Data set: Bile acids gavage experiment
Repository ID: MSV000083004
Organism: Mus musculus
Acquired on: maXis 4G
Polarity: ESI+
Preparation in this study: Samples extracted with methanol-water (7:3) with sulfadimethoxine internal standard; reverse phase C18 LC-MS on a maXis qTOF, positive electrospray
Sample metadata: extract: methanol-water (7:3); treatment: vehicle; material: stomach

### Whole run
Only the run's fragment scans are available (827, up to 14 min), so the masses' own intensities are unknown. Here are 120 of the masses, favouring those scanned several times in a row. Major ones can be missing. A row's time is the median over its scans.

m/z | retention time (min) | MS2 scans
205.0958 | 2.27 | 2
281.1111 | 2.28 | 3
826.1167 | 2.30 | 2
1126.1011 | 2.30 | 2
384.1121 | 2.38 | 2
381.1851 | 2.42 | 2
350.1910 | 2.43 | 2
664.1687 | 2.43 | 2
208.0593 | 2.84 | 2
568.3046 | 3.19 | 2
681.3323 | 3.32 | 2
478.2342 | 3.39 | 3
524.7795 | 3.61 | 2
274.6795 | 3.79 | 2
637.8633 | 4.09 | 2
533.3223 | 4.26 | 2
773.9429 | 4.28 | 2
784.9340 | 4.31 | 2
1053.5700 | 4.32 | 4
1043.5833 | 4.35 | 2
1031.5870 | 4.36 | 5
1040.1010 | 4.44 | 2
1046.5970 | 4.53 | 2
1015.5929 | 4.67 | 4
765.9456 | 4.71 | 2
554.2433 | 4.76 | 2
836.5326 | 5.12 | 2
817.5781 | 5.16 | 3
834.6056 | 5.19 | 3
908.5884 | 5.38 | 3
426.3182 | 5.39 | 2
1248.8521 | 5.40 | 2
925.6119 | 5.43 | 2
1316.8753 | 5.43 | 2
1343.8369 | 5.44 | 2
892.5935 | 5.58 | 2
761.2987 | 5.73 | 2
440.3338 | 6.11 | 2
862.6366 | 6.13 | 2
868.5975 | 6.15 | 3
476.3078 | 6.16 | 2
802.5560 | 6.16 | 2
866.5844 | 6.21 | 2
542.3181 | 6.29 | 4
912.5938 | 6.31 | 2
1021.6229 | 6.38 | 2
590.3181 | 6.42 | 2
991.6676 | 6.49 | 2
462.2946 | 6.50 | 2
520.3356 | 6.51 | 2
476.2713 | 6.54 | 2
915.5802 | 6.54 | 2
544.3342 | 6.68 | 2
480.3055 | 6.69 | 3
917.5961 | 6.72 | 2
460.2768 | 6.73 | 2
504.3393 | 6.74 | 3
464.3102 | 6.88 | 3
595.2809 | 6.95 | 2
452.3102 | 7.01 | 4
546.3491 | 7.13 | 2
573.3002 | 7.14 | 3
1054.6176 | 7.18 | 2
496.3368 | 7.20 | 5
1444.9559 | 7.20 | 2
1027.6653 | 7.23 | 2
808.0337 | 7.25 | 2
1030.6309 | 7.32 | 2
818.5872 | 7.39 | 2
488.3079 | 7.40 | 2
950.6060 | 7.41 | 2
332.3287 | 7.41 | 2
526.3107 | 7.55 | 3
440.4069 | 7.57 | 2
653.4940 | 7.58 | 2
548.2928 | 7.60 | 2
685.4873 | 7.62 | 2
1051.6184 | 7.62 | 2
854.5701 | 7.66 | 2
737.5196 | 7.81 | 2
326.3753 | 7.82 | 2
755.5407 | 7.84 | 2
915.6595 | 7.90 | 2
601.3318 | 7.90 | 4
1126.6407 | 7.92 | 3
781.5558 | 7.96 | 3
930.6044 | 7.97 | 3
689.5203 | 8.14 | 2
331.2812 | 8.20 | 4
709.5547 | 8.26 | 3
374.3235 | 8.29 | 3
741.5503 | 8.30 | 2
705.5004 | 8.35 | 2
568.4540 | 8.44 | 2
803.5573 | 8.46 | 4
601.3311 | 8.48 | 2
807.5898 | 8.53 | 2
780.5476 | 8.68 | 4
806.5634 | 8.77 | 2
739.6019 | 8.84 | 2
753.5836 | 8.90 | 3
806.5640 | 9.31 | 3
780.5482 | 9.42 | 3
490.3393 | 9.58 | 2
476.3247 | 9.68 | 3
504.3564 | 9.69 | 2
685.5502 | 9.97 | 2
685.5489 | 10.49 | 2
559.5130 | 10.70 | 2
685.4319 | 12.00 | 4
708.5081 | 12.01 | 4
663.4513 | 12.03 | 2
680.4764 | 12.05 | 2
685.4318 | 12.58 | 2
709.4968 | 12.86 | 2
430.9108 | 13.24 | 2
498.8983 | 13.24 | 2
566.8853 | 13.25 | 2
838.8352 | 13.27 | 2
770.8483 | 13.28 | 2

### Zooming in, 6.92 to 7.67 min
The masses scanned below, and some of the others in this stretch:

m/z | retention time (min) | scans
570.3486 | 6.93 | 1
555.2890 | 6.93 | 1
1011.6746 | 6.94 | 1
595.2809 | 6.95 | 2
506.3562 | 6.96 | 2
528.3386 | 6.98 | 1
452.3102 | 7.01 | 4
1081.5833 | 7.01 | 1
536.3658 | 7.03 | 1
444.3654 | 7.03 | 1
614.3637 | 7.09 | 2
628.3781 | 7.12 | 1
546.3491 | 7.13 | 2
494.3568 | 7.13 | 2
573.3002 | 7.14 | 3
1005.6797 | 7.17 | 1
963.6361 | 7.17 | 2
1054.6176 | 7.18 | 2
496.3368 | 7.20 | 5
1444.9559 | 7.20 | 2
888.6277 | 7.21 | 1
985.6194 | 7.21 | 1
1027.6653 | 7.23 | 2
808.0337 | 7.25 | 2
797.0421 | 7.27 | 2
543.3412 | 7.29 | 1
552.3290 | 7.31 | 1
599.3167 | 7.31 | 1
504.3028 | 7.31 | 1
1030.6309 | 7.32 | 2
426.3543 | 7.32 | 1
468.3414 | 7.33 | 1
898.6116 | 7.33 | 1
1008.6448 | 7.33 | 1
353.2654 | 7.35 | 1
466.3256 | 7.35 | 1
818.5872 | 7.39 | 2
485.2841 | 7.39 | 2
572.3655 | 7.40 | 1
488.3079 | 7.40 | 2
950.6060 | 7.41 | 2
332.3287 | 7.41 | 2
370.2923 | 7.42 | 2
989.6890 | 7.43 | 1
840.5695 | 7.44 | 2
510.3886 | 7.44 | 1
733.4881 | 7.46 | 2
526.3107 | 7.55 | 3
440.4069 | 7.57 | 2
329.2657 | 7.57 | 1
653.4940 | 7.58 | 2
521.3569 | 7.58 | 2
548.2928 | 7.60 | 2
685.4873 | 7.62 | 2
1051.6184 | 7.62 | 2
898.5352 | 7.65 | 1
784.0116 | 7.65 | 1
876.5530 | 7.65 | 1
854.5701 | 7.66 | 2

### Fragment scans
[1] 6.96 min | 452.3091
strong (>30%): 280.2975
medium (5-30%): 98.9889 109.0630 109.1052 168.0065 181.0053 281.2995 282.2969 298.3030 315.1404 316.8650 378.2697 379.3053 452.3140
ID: Tentative composition C22H47NO6P+. This scan alone may not settle the call.

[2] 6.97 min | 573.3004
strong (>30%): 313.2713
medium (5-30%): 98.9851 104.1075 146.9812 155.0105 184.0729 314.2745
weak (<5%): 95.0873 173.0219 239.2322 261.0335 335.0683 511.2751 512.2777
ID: Tentative composition C25H50O12P+. This scan alone may not settle the call.

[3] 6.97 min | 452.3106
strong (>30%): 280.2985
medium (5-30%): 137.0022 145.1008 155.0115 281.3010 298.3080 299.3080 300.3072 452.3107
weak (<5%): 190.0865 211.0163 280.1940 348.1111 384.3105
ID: A weak lead: LPE O-17:1, C22H46NO6P, [M+H]+. This scan alone may not settle the call.
Peak formulas, by exact mass: 452.3107 C22H47NO6P+ precursor; 280.2985 C19H38N+ loss of C3H9O6P; 190.0865 C11H12NO2+; 145.1008 C11H13+

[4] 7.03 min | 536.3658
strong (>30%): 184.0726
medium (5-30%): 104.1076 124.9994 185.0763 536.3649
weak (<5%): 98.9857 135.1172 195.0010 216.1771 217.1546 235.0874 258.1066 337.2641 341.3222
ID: [M+H]+ of LPC 19:1, C27H54NO7P (rule-based lipid annotation).
Peak formulas, by exact mass: 536.3649 C27H55NO7P+ precursor; 184.0726 C5H15NO4P+; 124.9994 C2H6O4P+; 104.1076 C5H14NO+

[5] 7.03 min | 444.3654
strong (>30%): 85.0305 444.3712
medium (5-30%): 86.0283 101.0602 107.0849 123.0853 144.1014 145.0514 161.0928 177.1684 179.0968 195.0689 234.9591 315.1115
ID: Ion formula C25H50NO5+; adduct and structure open. This scan alone may not settle the call. Much of the strong signal is not assigned to this ion.

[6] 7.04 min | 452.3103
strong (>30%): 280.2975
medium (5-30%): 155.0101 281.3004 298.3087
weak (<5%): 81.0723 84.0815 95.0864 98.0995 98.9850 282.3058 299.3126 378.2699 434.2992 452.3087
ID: Ion formula C22H47NO6P+; adduct and structure open. This scan alone may not settle the call.

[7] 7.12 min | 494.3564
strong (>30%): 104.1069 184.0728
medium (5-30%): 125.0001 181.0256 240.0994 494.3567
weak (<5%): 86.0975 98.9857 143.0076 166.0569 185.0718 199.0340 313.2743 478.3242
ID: Ion C25H53NO6P+, likely [M+H]+ of C25H52NO6P; structure open. Likely class: Glycerophospholipids.
Peak formulas, by exact mass: 494.3567 C25H53NO6P+ precursor; 240.0994 C8H19NO5P+; 184.0728 C5H15NO4P+; 181.0256 C5H10O5P+; 125.0001 C2H6O4P+; 104.1069 C5H14NO+

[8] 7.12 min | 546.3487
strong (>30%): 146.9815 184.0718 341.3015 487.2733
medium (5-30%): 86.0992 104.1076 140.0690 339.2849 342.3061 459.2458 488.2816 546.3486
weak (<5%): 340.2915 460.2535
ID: Probably LPC 18:0, C26H54NO7P, as [M+Na]+.
Peak formulas, by exact mass: 546.3486 C26H54NNaO7P+ precursor; 459.2458 C21H41NaO7P+ loss of C5H13N; 339.2849 C19H40NaO3+; 146.9815 C2H5NaO4P+; 140.0690 C5H11NNaO2+; 104.1076 C5H14NO+

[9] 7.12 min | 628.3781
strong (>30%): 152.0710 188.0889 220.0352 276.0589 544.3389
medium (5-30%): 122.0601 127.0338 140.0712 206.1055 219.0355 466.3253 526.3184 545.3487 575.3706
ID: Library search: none. Formula: undetermined. Fragments with one fitting formula: 152.0710 C8H10NO2+, 140.0712 C7H10NO2+, 122.0601 C7H8NO+.

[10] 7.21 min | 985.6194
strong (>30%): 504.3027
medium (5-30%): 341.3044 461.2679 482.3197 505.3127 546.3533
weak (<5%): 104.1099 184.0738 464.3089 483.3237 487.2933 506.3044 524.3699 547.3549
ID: Tentative composition C46H96N2NaO14P2+.

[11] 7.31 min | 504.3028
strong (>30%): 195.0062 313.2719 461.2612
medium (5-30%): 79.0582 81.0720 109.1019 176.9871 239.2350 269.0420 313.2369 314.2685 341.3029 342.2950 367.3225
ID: Probably LPE 18:0, C23H48NO7P, as [M+Na]+.
Peak formulas, by exact mass: 461.2612 C21H43NaO7P+ loss of C2H5N; 341.3029 C21H41O3+ loss of C2H7NNaO4P; 314.2685 C18H36NO3+ loss of C5H12NaO4P; 313.2719 C19H37O3+ loss of C4H11NNaO4P; 313.2369 C18H33O4+; 109.1019 C8H13+

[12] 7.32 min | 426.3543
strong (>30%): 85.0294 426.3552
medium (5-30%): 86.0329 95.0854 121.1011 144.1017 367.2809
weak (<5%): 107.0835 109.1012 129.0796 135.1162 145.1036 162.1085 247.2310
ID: Lipid: CAR 18:1 (C25H47NO4, [M+H]+).
Peak formulas, by exact mass: 426.3552 C25H48NO4+ precursor; 144.1017 C7H14NO2+; 121.1011 C9H13+; 95.0854 C7H11+

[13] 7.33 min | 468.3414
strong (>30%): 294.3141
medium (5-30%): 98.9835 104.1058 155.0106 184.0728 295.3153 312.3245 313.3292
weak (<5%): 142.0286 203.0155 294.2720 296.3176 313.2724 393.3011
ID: A weak lead: LPE O-18:0, C23H50NO6P, [M+H]+.
Peak formulas, by exact mass: 313.2724 C19H37O3+; 312.3245 C20H42NO+ loss of C3H9O5P; 294.3141 C20H40N+; 184.0728 C5H15NO4P+; 155.0106 C3H8O5P+; 98.9835 H4O4P+

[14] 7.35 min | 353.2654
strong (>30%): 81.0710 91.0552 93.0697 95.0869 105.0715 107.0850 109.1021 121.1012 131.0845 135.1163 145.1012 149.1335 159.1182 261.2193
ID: Tentative composition C21H37O4+. This scan alone may not settle the call.

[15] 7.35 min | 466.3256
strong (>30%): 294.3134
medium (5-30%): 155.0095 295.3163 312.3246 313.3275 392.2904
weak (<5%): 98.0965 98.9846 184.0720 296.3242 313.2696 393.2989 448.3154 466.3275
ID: Ion formula C23H49NO6P+; adduct and structure open. This scan alone may not settle the call.

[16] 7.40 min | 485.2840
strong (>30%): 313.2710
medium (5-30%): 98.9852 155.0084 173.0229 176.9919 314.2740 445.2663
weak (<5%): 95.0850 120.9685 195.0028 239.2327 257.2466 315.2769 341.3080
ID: Ion formula C22H46O9P+; adduct and structure open.

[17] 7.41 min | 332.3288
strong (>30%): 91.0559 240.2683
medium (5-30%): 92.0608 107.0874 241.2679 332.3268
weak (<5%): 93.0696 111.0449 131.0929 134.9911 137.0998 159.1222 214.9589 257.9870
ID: Ion formula C23H42N+; adduct and structure open. This scan alone may not settle the call. Much of the strong signal is not assigned to this ion.

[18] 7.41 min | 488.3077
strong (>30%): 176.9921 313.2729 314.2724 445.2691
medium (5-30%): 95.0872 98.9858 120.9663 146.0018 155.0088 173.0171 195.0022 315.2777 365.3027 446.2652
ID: A weak lead: LPE O-18:1, C23H48NO6P, [M+Na]+.
Peak formulas, by exact mass: 446.2652 C20H42NNaO6P+ loss of C3H6; 445.2691 C21H43NaO6P+ loss of C2H5N; 365.3027 C21H42NaO3+ loss of C2H6NO3P; 313.2729 C19H37O3+ loss of C4H11NNaO3P; 195.0022 C3H9NaO6P+; 176.9921 C3H7NaO5P+

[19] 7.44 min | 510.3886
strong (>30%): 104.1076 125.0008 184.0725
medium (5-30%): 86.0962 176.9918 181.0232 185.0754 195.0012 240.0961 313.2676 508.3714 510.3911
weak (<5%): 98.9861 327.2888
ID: Probably LPC O-18:0, C26H56NO6P, as [M+H]+.
Peak formulas, by exact mass: 510.3911 C26H57NO6P+ precursor; 184.0725 C5H15NO4P+; 104.1076 C5H14NO+; 86.0962 C5H12N+

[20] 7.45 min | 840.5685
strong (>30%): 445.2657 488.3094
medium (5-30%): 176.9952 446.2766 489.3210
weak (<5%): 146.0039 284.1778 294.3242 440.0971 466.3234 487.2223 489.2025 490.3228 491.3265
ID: Tentative composition C46H83NO10P+. This scan alone may not settle the call.
Peak formulas, by exact mass: 489.3210 C29H45O6+; 176.9952 C5H6O5P+

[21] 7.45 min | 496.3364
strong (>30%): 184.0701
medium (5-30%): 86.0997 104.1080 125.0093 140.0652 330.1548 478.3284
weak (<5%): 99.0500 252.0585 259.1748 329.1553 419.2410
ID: Ion formula C24H51NO7P+; adduct and structure open. This scan alone may not settle the call.

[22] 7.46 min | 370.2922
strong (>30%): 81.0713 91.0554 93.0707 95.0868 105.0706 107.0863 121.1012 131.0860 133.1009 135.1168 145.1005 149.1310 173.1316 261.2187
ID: A weak lead: MG 18:3, C21H36O4, [M+NH4]+.
Peak formulas, by exact mass: 173.1316 C13H17+; 145.1005 C11H13+; 135.1168 C10H15+; 133.1009 C10H13+; 131.0860 C10H11+; 121.1012 C9H13+; 107.0863 C8H11+; 105.0706 C8H9+; 93.0707 C7H9+

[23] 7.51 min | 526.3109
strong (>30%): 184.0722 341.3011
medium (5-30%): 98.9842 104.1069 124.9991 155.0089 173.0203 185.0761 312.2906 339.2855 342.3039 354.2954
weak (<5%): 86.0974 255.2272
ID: A weak lead: LPS 18:0, C24H48NO9P, [M+H]+.
Peak formulas, by exact mass: 312.2906 C19H38NO2+; 184.0722 C5H15NO4P+; 173.0203 C3H10O6P+; 124.9991 C2H6O4P+; 104.1069 C5H14NO+; 98.9842 H4O4P+

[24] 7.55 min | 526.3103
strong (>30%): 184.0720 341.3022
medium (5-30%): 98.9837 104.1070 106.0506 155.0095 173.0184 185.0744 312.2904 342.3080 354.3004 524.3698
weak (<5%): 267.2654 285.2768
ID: Ion formula C24H49NO9P+; adduct and structure open.

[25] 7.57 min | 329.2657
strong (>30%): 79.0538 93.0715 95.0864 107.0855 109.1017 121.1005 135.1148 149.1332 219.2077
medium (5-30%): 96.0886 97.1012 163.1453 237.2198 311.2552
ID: Ion C19H37O4+, likely [M+H]+ of C19H36O4; structure open. Likely class: Glycerolipids.
Peak formulas, by exact mass: 237.2198 C16H29O+ loss of C3H8O3; 149.1332 C11H17+; 121.1005 C9H13+; 109.1017 C8H13+; 107.0855 C8H11+; 97.1012 C7H13+; 95.0864 C7H11+; 79.0538 C6H7+

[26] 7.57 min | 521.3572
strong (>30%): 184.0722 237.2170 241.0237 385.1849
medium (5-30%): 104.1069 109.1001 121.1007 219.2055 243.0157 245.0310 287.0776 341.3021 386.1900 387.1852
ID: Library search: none. Formula: undetermined. Fragments with one fitting formula: 121.1007 C9H13+, 109.1001 C8H13+, 104.1069 C5H14NO+. Possible markers: 104.1069 (choline).

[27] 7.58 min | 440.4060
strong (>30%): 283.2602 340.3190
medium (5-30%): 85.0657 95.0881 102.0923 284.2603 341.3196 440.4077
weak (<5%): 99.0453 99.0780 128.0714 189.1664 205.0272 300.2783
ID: Ion formula C27H54NO3+; adduct and structure open. This scan alone may not settle the call.

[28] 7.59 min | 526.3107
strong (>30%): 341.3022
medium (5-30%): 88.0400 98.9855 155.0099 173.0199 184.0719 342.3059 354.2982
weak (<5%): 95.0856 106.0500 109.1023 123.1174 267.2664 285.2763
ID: Ion formula C24H49NO9P+; adduct and structure open.

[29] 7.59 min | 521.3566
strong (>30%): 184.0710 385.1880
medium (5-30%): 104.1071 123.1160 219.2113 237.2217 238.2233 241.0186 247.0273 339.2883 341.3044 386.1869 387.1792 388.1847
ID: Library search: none. Formula: undetermined. Fragments with one fitting formula: 123.1160 C9H15+, 104.1071 C5H14NO+. Possible markers: 104.1071 (choline).

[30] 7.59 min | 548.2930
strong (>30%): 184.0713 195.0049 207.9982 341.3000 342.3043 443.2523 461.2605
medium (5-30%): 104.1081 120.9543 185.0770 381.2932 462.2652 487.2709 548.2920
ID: Elutes with scan 23, and the two masses fit one molecule, C24H48NO9P, as [M+H]+ there and [M+Na]+ here. A weak lead: LPS 18:0, C24H48NO9P, [M+Na]+.
Peak formulas, by exact mass: 548.2920 C24H48NNaO9P+ precursor; 443.2523 C21H41NaO6P+ loss of C3H7NO3; 207.9982 C3H8NNaO6P+

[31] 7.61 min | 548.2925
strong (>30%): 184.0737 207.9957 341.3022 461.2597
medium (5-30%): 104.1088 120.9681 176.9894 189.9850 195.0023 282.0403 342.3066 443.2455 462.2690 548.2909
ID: Elutes with scan 23, and the two masses fit one molecule, C24H48NO9P, as [M+H]+ there and [M+Na]+ here. That would make the ion C24H48NNaO9P+.

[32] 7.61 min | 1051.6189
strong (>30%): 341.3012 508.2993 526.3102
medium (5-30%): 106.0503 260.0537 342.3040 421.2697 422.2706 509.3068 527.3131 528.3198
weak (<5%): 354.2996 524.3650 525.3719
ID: Ion formula C48H97N2O18P2+; adduct and structure open. Much of the strong signal is not assigned to this ion.

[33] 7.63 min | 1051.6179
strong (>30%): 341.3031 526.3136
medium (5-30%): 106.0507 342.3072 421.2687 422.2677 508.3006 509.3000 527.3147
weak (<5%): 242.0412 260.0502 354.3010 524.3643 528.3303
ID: Ion formula C48H97N2O18P2+; adduct and structure open. Likely class: Glycerophospholipids.
Peak formulas, by exact mass: 354.3010 C21H40NO3+; 341.3031 C21H41O3+; 106.0507 C3H8NO3+

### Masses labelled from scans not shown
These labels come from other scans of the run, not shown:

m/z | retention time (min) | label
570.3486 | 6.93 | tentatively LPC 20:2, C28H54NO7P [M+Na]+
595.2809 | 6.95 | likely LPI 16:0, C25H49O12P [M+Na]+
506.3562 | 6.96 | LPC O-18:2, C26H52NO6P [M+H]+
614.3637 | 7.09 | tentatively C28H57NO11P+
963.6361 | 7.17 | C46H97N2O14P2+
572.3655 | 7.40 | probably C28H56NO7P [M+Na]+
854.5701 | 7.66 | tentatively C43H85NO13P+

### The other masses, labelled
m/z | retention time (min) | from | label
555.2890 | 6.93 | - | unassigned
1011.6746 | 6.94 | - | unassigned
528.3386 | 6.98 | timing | probably [M+Na]+ of the molecule that gives 506.3562 (LPC O-18:2)
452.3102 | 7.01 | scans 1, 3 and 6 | tentatively LPE O-17:1, C22H46NO6P [M+H]+
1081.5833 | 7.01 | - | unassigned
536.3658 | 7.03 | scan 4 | LPC 19:1, C27H54NO7P [M+H]+
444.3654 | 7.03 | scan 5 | probably C25H50NO5+ (the spectrum may be mixed)
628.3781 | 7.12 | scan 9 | unassigned
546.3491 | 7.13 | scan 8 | likely LPC 18:0, C26H54NO7P [M+Na]+
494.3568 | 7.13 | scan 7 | probably C25H52NO6P [M+H]+
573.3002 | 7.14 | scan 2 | tentatively C25H50O12P+
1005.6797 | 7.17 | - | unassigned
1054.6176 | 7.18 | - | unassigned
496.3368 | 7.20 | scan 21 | probably C24H51NO7P+
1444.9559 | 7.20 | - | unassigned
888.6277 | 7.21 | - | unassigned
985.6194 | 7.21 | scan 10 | tentatively C46H96N2NaO14P2+
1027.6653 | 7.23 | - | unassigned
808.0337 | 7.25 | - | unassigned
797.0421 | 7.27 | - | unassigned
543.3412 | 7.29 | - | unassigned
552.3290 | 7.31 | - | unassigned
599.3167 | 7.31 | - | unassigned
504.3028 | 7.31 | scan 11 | likely LPE 18:0, C23H48NO7P [M+Na]+
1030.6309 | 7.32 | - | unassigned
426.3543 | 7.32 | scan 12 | CAR 18:1, C25H47NO4 [M+H]+
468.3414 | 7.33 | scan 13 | tentatively LPE O-18:0, C23H50NO6P [M+H]+
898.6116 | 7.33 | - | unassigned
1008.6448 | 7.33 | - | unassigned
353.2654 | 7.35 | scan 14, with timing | probably [M+H]+ of the molecule that gives 370.2923 (tentatively MG 18:3)
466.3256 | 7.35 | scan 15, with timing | probably [M+H]+ of the molecule that gives 488.3079 (tentatively LPE O-18:1)
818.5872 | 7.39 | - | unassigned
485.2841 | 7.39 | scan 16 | probably C22H46O9P+
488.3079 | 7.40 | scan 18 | tentatively LPE O-18:1, C23H48NO6P [M+Na]+
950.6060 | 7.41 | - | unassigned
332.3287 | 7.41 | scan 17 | probably C23H42N+ (the spectrum may be mixed)
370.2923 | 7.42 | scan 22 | tentatively MG 18:3, C21H36O4 [M+NH4]+
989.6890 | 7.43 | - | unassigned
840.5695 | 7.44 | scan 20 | tentatively C46H83NO10P+
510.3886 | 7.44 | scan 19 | likely LPC O-18:0, C26H56NO6P [M+H]+
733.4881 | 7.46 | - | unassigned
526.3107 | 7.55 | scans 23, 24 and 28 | tentatively LPS 18:0, C24H48NO9P [M+H]+
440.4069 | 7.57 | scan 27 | probably C27H54NO3+
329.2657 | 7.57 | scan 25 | probably C19H36O4 [M+H]+
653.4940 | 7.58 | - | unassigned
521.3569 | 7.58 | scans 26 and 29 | unassigned
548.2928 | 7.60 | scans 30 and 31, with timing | probably [M+Na]+ of the molecule that gives 526.3107 (tentatively LPS 18:0)
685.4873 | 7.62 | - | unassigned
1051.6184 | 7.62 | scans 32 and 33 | probably C48H97N2O18P2+ (the spectrum may be mixed)
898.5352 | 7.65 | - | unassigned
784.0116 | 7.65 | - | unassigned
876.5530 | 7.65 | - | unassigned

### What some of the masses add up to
- At 6.96 min, 2 masses probably come from one molecule, LPC O-18:2 (C26H52NO6P): 506.3562 [M+H]+ and 528.3386 [M+Na]+.
- At 7.40 min, 2 masses probably come from one molecule, tentatively LPE O-18:1 (C23H48NO6P): 488.3079 [M+Na]+ and 466.3256 [M+H]+.
- At 7.42 min, 2 masses probably come from one molecule, tentatively MG 18:3 (C21H36O4): 370.2923 [M+NH4]+ and 353.2654 [M+H]+.
- At 7.55 min, 2 masses probably come from one molecule, tentatively LPS 18:0 (C24H48NO9P): 526.3107 [M+H]+ and 548.2928 [M+Na]+.